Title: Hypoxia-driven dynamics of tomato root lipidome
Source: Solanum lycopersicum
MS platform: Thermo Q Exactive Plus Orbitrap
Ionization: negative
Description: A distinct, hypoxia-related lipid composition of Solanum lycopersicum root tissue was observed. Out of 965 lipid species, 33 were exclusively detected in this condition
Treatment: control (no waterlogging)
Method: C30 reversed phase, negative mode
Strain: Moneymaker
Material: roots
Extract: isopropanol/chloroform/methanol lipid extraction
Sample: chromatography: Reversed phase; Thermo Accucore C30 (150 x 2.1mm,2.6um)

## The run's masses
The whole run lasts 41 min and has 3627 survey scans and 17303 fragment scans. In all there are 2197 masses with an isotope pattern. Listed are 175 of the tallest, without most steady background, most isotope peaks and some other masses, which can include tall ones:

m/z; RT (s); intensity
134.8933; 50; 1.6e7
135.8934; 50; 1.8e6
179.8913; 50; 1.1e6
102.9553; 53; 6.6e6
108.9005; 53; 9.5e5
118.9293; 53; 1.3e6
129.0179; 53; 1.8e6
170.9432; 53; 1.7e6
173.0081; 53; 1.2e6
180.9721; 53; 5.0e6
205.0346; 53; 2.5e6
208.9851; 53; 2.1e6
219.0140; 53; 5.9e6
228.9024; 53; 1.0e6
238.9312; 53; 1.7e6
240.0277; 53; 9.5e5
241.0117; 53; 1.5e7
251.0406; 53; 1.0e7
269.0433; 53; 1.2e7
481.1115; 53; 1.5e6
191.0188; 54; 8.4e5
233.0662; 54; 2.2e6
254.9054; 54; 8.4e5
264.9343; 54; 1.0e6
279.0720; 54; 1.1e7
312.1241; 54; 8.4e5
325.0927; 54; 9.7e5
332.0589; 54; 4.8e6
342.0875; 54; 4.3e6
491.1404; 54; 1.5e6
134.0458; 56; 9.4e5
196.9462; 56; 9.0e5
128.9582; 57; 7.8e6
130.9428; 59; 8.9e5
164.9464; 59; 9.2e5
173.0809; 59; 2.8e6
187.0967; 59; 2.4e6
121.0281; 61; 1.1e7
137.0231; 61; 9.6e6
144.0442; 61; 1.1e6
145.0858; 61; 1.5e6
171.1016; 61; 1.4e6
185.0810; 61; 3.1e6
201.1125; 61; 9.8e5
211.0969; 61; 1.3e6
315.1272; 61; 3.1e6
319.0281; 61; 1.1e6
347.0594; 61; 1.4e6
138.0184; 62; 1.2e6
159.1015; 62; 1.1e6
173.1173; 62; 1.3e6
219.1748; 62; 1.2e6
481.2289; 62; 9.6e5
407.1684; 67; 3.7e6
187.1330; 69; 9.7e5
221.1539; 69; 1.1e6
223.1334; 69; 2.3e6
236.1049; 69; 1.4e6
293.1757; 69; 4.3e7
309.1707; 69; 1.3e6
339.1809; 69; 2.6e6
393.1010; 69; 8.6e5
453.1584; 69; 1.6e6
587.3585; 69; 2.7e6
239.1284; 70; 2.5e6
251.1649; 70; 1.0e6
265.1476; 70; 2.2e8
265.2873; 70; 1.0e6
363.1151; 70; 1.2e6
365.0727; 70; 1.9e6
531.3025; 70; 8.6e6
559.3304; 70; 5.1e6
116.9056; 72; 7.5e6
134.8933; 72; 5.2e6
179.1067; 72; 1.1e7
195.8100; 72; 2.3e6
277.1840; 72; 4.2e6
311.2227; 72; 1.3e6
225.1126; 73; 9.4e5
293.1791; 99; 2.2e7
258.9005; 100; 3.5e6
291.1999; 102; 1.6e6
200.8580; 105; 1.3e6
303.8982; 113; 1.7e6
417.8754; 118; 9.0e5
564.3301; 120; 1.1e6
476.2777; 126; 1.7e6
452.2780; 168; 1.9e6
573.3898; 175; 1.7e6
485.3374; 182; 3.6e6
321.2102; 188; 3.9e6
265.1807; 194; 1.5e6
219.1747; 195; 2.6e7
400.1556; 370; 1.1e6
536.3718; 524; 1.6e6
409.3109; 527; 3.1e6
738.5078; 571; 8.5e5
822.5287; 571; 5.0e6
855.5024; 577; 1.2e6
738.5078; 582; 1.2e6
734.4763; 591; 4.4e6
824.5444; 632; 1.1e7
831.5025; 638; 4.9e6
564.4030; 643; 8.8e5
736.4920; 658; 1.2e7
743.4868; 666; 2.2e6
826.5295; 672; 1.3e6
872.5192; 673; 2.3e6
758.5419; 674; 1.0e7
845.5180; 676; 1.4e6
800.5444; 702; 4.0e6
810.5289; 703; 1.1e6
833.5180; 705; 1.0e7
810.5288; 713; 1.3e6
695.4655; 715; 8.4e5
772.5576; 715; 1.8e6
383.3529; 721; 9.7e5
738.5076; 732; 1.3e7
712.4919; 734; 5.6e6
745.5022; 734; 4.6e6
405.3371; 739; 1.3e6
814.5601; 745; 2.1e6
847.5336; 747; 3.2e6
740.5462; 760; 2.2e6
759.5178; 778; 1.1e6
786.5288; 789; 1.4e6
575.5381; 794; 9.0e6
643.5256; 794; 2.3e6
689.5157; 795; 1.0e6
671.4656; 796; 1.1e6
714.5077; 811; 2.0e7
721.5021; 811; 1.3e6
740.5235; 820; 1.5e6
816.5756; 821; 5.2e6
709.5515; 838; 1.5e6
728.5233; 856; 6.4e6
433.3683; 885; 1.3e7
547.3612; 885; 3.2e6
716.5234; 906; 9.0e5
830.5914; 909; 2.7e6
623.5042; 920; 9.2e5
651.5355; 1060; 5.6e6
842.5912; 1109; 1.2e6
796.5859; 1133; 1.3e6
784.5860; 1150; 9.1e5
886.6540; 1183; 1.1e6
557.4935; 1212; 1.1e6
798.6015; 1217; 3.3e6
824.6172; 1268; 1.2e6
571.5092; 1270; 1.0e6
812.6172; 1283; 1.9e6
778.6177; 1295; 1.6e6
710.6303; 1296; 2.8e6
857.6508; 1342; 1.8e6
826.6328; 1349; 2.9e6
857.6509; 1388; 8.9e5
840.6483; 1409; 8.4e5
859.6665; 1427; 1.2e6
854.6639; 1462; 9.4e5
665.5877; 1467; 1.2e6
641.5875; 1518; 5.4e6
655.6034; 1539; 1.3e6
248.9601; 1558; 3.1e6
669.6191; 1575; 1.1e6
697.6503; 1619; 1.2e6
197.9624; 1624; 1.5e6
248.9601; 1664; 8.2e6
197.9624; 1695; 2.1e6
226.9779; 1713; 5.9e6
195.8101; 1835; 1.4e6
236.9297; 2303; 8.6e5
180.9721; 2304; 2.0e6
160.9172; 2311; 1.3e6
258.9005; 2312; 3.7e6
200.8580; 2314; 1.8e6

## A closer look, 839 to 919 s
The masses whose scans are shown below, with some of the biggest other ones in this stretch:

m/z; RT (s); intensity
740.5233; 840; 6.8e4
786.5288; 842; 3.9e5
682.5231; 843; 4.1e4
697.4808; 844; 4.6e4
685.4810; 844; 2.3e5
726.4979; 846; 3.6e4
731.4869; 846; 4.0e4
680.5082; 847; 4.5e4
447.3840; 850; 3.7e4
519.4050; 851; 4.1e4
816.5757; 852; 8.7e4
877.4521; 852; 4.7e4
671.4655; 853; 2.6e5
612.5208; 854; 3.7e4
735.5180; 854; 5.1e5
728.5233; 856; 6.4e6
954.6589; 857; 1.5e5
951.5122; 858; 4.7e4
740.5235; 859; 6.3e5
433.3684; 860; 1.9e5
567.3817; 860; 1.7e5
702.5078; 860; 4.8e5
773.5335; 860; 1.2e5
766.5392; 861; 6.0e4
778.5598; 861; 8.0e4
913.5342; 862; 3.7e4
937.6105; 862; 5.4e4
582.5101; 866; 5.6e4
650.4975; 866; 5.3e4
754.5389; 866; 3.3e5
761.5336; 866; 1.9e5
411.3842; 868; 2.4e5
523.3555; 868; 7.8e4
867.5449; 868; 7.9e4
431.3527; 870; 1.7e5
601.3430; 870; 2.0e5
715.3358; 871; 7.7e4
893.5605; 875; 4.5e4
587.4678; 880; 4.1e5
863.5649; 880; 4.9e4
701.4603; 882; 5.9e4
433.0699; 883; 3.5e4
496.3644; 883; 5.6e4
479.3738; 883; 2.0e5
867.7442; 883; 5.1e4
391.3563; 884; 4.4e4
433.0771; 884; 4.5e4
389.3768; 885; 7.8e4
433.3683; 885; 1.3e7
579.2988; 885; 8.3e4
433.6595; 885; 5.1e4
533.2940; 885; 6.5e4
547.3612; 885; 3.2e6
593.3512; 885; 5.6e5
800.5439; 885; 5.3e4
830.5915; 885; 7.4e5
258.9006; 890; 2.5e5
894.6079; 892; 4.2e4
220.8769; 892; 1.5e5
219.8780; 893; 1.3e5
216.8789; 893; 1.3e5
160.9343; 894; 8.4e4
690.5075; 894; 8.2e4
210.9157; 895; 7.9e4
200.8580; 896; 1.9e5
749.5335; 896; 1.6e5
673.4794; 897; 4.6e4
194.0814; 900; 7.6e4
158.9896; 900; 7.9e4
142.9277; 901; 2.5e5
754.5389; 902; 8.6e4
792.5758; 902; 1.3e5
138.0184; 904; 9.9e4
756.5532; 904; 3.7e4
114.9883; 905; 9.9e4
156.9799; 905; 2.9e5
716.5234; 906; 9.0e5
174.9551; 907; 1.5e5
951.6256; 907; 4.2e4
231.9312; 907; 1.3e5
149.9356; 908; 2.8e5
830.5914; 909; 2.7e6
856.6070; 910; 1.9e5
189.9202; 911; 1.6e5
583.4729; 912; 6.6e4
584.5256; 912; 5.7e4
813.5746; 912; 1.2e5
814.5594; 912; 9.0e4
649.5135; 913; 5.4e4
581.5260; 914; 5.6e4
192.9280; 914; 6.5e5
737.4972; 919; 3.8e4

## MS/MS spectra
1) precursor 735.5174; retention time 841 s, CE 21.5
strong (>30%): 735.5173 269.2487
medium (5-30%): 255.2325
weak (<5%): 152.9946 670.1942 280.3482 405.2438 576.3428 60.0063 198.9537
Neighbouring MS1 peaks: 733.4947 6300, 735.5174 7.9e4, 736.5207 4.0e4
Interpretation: [M-H]- of PG 16:0_17:0, C39H77O10P (rule-based lipid annotation).
Peak assignments:
255.2325 C16H31O2-
269.2487 C17H33O2-
735.5173 precursor

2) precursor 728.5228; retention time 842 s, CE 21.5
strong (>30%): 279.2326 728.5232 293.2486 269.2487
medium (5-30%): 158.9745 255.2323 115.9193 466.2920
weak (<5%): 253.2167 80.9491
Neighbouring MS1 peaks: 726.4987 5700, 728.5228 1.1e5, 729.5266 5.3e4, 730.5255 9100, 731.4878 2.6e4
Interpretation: [M-H]- of PE 35:2, C40H76NO8P (rule-based lipid annotation). Sum composition; the individual chains are not resolved.
Peak assignments:
255.2323 C16H31O2-
269.2487 C17H33O2-
279.2326 C18H31O2-
293.2486 C19H33O2-
466.2920 C22H45NO7P-
728.5232 precursor

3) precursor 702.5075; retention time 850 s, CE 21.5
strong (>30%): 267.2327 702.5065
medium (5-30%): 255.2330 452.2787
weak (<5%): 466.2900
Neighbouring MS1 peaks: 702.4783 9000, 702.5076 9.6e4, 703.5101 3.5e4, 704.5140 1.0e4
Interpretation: Likely formula C38H74NO8P ([M-H]-, ion C38H73NO8P-). Confidence 0.98.
Peak assignments:
255.2330 C16H31O2-
267.2327 C17H31O2-
452.2787 C21H43NO7P-
702.5065 precursor

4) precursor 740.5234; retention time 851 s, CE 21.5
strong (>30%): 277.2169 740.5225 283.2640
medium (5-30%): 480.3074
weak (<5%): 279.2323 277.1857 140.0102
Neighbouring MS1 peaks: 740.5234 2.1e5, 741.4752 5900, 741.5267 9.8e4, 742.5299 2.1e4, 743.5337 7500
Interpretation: Fragments are those of a phosphatidylethanolamine. Mass fits PE 18:0_18:3, C41H76NO8P, as [M-H]-.
Peak assignments:
277.2169 C18H29O2-
283.2640 C18H35O2-
740.5225 precursor

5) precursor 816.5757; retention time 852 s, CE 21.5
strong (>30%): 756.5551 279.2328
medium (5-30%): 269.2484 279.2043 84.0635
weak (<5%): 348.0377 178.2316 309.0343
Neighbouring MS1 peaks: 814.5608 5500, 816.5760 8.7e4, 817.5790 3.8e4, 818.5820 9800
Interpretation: Lipid: PC 17:0_18:2 (C43H82NO8P, [M+HCOO]-). Chain lengths come from the fragments; sn-positions and double-bond positions are open.
Peak assignments:
269.2484 C17H33O2-
279.2328 C18H31O2-
756.5551 C42H79NO8P- loss of C2H4O2

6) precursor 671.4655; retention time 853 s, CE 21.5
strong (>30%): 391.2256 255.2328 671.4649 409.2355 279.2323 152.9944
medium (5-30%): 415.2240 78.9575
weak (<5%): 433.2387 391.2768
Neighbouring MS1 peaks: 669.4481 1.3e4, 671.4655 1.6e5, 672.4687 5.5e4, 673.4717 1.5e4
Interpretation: The fragments point to phosphatidic acid: PA 16:0_18:2, C37H69O8P, [M-H]-.
Peak assignments:
255.2328 C16H31O2-
279.2323 C18H31O2-
391.2256 C19H36O6P-
409.2355 C19H38O7P-
415.2240 C21H36O6P-
671.4649 precursor

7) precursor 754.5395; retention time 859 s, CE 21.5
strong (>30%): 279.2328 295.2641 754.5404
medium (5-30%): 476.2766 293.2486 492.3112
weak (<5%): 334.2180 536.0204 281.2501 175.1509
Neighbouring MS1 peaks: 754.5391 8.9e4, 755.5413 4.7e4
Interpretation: Likely formula C42H78NO8P ([M-H]-, ion C42H77NO8P-). Confidence 0.99.
Peak assignments:
279.2328 C18H31O2-
293.2486 C19H33O2-
295.2641 C19H35O2-
334.2180 C23H28NO-
476.2766 C23H43NO7P-
754.5404 precursor

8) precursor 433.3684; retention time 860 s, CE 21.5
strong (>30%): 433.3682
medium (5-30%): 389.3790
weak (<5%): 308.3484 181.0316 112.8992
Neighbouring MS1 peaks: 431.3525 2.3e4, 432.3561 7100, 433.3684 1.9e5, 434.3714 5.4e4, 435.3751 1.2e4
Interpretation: Composition C28H49O3-; not identified further. Confidence 0.98.
Peak assignments:
389.3790 C27H49O- loss of CO2
433.3682 precursor

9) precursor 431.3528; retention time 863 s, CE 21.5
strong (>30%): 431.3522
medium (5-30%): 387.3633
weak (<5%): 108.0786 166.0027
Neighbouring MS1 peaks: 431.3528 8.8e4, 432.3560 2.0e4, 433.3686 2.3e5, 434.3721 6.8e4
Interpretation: Composition C28H47O3-; not identified further. Confidence 0.97.
Ranked candidates for C28H48O3 [M-H]-:
CC(C)CCCC(C)C1CCC2C3CCC4CC(O)C(C(=O)O)CC4(C)C3CCC12C, p=24%
(2,3,4-triheptylphenyl) hydrogen carbonate, CCCCCCCc1ccc(OC(=O)O)c(CCCCCCC)c1CCCCCCC, p=3%
other, p=73%
Peak assignments:
387.3633 C27H47O- loss of CO2
431.3522 precursor

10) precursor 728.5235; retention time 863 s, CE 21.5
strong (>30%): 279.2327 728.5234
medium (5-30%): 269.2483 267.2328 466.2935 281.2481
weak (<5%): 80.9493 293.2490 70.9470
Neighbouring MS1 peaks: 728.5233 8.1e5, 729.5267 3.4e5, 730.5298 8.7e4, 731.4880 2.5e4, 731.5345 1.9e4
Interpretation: Level 3: PE 17:0_18:2 | C40H76NO8P | [M-H]-.
Peak assignments:
267.2328 C17H31O2-
269.2483 C17H33O2-
279.2327 C18H31O2-
281.2481 C18H33O2-
466.2935 C22H45NO7P-
728.5234 precursor

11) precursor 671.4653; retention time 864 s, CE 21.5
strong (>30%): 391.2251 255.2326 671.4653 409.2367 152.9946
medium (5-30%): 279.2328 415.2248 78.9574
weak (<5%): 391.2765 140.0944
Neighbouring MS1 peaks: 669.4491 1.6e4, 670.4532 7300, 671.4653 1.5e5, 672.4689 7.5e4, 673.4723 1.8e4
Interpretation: PA 16:0_18:2, C37H69O8P, [M-H]-; phosphatidic acid by its class-specific fragments.
Peak assignments:
255.2326 C16H31O2-
279.2328 C18H31O2-
391.2251 C19H36O6P-
409.2367 C19H38O7P-
415.2248 C21H36O6P-
671.4653 precursor

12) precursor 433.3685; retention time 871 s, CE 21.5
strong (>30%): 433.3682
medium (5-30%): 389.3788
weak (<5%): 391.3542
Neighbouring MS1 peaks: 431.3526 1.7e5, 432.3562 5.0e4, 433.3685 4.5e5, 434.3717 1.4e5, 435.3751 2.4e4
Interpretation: Likely formula C28H50O3 ([M-H]-, ion C28H49O3-). Confidence 1.00.
Ranked candidates for C28H50O3 [M-H]-:
4-hydroxy-6-tricosylpyran-2-one, CCCCCCCCCCCCCCCCCCCCCCCc1cc(O)cc(=O)o1, p=49%
other, p=51%
Peak assignments:
389.3788 C27H49O- loss of CO2
433.3682 precursor

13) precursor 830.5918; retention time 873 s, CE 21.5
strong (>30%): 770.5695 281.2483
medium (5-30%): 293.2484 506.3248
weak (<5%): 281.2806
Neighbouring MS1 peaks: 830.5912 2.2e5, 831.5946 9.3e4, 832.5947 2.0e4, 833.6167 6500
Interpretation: [M+HCOO]- of PC 18:1_18:1, C44H84NO8P (rule-based lipid annotation).
Peak assignments:
281.2483 C18H33O2-
293.2484 C19H33O2-
506.3248 C25H49NO7P-
770.5695 C43H81NO8P- loss of C2H4O2

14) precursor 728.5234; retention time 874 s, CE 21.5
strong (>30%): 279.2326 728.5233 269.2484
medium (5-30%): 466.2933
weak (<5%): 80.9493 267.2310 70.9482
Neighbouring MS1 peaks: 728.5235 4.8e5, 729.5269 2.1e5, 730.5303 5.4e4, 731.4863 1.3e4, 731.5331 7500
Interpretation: [M-H]- of PE 17:0_18:2, C40H76NO8P (rule-based lipid annotation).
Peak assignments:
269.2484 C17H33O2-
279.2326 C18H31O2-
466.2933 C22H45NO7P-
728.5233 precursor

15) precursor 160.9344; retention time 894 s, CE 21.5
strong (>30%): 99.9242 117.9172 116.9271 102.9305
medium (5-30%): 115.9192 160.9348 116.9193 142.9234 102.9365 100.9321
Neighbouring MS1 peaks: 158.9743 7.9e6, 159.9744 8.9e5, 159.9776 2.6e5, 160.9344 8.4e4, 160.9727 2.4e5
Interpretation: Reads as inorganic or metal-containing ion. Confidence 0.80. The spectrum may be mixed.

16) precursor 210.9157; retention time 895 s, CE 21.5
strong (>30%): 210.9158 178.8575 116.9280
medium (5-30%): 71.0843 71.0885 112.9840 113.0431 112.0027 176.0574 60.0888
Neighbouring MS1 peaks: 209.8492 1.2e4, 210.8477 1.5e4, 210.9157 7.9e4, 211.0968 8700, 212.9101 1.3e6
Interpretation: Reads as inorganic or metal-containing ion. Confidence 0.80.

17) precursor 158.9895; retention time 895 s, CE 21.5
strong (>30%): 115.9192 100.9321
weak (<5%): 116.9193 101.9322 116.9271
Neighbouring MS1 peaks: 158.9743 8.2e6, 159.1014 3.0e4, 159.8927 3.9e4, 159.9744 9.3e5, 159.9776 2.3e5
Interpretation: Reads as inorganic or metal-containing ion. Confidence 0.80. The spectrum may be mixed.

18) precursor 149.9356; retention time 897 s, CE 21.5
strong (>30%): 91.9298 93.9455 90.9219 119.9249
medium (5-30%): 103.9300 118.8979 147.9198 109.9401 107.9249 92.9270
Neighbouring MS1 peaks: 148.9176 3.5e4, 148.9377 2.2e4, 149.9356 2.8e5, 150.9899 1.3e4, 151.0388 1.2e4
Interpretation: Reads as inorganic or metal-containing ion. Confidence 0.80.

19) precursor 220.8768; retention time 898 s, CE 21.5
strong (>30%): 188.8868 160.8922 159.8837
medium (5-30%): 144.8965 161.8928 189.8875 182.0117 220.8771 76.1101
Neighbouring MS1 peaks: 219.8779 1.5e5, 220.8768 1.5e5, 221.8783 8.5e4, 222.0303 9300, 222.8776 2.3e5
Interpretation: Reads as inorganic or metal-containing ion. Confidence 0.80.

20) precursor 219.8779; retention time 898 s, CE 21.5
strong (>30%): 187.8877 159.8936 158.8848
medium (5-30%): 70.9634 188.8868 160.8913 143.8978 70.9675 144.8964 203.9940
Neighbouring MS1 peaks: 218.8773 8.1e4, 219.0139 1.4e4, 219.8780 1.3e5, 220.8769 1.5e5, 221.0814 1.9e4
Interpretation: Reads as inorganic or metal-containing ion. Confidence 0.80.

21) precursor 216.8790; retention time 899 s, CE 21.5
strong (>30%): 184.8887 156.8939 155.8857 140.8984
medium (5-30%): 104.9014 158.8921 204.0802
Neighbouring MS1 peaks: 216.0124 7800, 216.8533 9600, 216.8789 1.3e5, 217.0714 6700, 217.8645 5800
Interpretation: Reads as inorganic or metal-containing ion. Confidence 0.80.

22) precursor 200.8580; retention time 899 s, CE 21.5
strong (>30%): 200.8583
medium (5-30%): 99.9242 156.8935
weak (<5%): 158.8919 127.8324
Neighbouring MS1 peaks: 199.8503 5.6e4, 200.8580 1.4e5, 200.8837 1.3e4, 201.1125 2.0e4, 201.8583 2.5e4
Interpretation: Reads as inorganic or metal-containing ion. Confidence 0.80.

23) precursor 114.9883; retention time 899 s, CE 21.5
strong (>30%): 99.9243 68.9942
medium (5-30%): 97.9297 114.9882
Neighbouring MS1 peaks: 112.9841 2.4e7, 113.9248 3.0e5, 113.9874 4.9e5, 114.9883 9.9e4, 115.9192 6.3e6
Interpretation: Reads as inorganic or metal-containing ion. A better scan would help confirm this. Confidence 0.78. The spectrum may be mixed.

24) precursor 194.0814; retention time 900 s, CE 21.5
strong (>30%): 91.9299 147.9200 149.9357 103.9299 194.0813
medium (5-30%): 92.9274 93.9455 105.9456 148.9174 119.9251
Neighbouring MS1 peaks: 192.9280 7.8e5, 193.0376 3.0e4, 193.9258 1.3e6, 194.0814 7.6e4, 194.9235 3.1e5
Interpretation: Reads as inorganic or metal-containing ion. Confidence 0.80. The spectrum may be mixed.

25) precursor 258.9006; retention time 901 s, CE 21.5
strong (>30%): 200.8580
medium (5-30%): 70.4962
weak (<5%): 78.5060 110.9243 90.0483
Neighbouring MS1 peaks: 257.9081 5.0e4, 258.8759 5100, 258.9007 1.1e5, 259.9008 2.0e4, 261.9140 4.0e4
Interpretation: Reads as inorganic or metal-containing ion. A better scan would help confirm this. Confidence 0.78.

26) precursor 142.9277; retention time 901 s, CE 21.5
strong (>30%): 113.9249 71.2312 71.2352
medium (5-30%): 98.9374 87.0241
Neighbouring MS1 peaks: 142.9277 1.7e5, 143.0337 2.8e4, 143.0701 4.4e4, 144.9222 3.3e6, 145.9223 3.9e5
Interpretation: Reads as inorganic or metal-containing ion. A better scan would help confirm this. Confidence 0.78.

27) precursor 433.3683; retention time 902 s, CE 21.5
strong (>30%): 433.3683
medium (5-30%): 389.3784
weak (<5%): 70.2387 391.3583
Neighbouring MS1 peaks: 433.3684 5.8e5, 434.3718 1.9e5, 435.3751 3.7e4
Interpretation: Likely formula C28H50O3 ([M-H]-, ion C28H49O3-). Confidence 1.00.
Ranked candidates for C28H50O3 [M-H]-:
4-hydroxy-6-tricosylpyran-2-one, CCCCCCCCCCCCCCCCCCCCCCCc1cc(O)cc(=O)o1, p=49%
other, p=51%
Peak assignments:
389.3784 C27H49O- loss of CO2
391.3583 C26H47O2- loss of C2H2O
433.3683 precursor

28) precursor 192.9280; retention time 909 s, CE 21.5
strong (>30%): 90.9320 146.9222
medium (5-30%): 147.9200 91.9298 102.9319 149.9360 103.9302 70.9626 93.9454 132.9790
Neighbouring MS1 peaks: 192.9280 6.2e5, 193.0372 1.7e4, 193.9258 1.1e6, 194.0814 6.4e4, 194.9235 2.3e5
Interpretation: Reads as inorganic or metal-containing ion. Confidence 0.80.

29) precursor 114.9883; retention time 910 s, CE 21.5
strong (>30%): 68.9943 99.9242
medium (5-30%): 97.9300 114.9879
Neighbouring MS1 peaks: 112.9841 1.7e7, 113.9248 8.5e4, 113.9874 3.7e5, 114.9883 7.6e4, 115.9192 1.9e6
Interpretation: Reads as inorganic or metal-containing ion. A better scan would help confirm this. Confidence 0.78. The spectrum may be mixed.

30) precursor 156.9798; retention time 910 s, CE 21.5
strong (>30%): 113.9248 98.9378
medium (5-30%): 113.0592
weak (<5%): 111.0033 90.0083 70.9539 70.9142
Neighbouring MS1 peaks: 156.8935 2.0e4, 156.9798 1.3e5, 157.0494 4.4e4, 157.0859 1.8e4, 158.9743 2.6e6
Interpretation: Reads as inorganic or metal-containing ion. Confidence 0.80.

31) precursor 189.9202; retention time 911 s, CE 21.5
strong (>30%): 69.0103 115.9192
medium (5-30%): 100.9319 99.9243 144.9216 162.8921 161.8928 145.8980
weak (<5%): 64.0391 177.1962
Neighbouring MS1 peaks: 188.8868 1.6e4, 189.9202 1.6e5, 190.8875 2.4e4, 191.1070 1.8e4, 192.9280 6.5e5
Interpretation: Reads as inorganic or metal-containing ion. Confidence 0.80.

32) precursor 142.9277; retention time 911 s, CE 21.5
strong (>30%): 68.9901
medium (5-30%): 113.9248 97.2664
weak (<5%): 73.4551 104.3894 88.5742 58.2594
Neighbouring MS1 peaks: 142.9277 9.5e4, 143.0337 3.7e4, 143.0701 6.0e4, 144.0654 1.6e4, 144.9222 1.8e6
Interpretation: Reads as inorganic or metal-containing ion. A better scan would help confirm this. Confidence 0.78. The spectrum may be mixed.

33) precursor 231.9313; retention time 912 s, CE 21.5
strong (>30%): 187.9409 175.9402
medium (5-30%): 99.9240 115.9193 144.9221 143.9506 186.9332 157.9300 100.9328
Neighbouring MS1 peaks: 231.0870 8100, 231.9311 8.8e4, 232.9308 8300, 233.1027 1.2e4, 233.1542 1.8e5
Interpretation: Reads as inorganic or metal-containing ion. Confidence 0.80.

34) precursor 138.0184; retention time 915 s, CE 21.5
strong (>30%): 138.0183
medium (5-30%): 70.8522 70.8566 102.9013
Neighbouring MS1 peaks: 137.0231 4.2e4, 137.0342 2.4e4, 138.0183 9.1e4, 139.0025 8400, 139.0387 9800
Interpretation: Reads as inorganic or metal-containing ion. A better scan would help confirm this. Confidence 0.78.

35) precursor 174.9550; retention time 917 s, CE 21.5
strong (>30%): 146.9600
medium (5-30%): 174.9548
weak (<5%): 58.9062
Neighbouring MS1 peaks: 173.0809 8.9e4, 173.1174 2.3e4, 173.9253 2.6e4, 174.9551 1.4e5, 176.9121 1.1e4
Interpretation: Reads as inorganic or metal-containing ion. A better scan would help confirm this. Confidence 0.78.

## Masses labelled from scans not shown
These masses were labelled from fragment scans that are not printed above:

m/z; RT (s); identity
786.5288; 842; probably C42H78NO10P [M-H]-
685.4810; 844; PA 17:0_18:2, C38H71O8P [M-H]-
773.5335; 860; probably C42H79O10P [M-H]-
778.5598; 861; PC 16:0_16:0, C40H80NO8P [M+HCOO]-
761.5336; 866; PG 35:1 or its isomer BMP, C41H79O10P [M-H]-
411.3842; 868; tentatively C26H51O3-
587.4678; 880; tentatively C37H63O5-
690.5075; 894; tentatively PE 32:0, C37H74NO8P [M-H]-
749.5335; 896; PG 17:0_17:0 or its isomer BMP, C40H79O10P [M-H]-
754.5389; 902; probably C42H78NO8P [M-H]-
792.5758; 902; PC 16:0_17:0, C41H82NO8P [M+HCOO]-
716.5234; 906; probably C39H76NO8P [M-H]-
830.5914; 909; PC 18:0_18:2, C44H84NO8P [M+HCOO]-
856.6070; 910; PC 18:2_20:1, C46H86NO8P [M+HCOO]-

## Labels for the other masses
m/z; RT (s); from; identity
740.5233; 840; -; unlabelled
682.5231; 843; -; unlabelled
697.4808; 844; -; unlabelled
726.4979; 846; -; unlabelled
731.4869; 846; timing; probably [M+HCOO]- of the molecule that gives 685.4810 (PA 17:0_18:2)
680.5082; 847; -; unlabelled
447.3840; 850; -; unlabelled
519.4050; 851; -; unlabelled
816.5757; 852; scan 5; PC 17:0_18:2, C43H82NO8P [M+HCOO]-
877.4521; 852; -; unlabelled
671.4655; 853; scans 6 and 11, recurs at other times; PA 16:0_18:2, C37H69O8P [M-H]- (perhaps background, or a peak's tail)
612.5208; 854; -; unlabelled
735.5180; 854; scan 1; PG 16:0_17:0 or its isomer BMP, C39H77O10P [M-H]-
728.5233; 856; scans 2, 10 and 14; PE 35:2, C40H76NO8P [M-H]-
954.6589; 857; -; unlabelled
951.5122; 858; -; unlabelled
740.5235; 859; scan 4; PE 18:0_18:3, C41H76NO8P [M-H]-
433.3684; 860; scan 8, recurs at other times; C28H49O3- (perhaps background, or a peak's tail)
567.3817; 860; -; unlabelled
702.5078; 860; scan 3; probably C38H74NO8P [M-H]-
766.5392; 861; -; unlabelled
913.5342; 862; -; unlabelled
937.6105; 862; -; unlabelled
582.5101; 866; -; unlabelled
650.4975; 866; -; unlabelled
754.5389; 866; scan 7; probably C42H78NO8P [M-H]-
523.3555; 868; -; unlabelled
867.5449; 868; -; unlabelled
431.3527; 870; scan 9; C28H47O3-
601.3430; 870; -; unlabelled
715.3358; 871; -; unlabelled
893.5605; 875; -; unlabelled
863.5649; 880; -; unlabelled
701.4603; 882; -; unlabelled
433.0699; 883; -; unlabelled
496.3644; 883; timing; probably [M+NO3]- of the molecule that gives 433.3683 (C28H50O3)
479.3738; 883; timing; probably [M+HCOO]- of the molecule that gives 433.3683 (C28H50O3)
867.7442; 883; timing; probably [2M-H]- of the molecule that gives 433.3683 (C28H50O3)
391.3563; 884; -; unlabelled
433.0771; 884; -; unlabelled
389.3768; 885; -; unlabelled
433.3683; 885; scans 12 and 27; probably C28H50O3 [M-H]-
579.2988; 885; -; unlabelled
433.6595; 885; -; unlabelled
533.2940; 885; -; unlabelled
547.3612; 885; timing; probably [M+CF3COO]- of the molecule that gives 433.3683 (C28H50O3)
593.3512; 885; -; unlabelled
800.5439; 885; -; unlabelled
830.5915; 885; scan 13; PC 18:1_18:1, C44H84NO8P [M+HCOO]-
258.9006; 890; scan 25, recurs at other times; probably an inorganic or metal-containing ion (perhaps background, or a peak's tail)
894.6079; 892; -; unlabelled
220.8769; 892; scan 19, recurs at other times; probably an inorganic or metal-containing ion (perhaps background, or a peak's tail)
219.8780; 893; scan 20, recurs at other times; probably an inorganic or metal-containing ion (perhaps background, or a peak's tail)
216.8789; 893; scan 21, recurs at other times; probably an inorganic or metal-containing ion (perhaps background, or a peak's tail)
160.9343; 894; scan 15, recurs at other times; probably an inorganic or metal-containing ion (perhaps background, or a peak's tail)
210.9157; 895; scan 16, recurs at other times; probably an inorganic or metal-containing ion (perhaps background, or a peak's tail)
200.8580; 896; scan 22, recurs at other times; probably an inorganic or metal-containing ion (perhaps background, or a peak's tail)
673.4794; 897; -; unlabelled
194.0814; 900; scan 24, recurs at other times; probably an inorganic or metal-containing ion (perhaps background, or a peak's tail)
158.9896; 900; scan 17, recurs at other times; probably an inorganic or metal-containing ion (perhaps background, or a peak's tail)
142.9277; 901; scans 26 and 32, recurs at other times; probably an inorganic or metal-containing ion (perhaps background, or a peak's tail)
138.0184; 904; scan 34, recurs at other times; probably an inorganic or metal-containing ion (perhaps background, or a peak's tail)
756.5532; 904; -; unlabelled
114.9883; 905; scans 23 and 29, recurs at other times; probably an inorganic or metal-containing ion (perhaps background, or a peak's tail)
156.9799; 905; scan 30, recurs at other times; probably an inorganic or metal-containing ion (perhaps background, or a peak's tail)
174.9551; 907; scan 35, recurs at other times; probably an inorganic or metal-containing ion (perhaps background, or a peak's tail)
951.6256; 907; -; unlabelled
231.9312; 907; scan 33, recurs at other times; probably an inorganic or metal-containing ion (perhaps background, or a peak's tail)
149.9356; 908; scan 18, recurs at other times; probably an inorganic or metal-containing ion (perhaps background, or a peak's tail)
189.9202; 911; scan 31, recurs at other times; probably an inorganic or metal-containing ion (perhaps background, or a peak's tail)
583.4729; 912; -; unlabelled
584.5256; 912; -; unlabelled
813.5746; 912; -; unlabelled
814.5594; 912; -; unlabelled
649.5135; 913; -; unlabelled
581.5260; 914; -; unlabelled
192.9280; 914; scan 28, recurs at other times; probably an inorganic or metal-containing ion (perhaps background, or a peak's tail)
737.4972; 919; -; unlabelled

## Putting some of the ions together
- At 844 s, 2 masses probably come from one molecule, PA 17:0_18:2 (C38H71O8P): 685.4810 [M-H]- and 731.4869 [M+HCOO]-.
- At 885 s, 5 masses probably come from one molecule, C28H50O3: 433.3683 [M-H]-, 479.3738 [M+HCOO]-, 496.3644 [M+NO3]-, 547.3612 [M+CF3COO]- and 867.7442 [2M-H]-.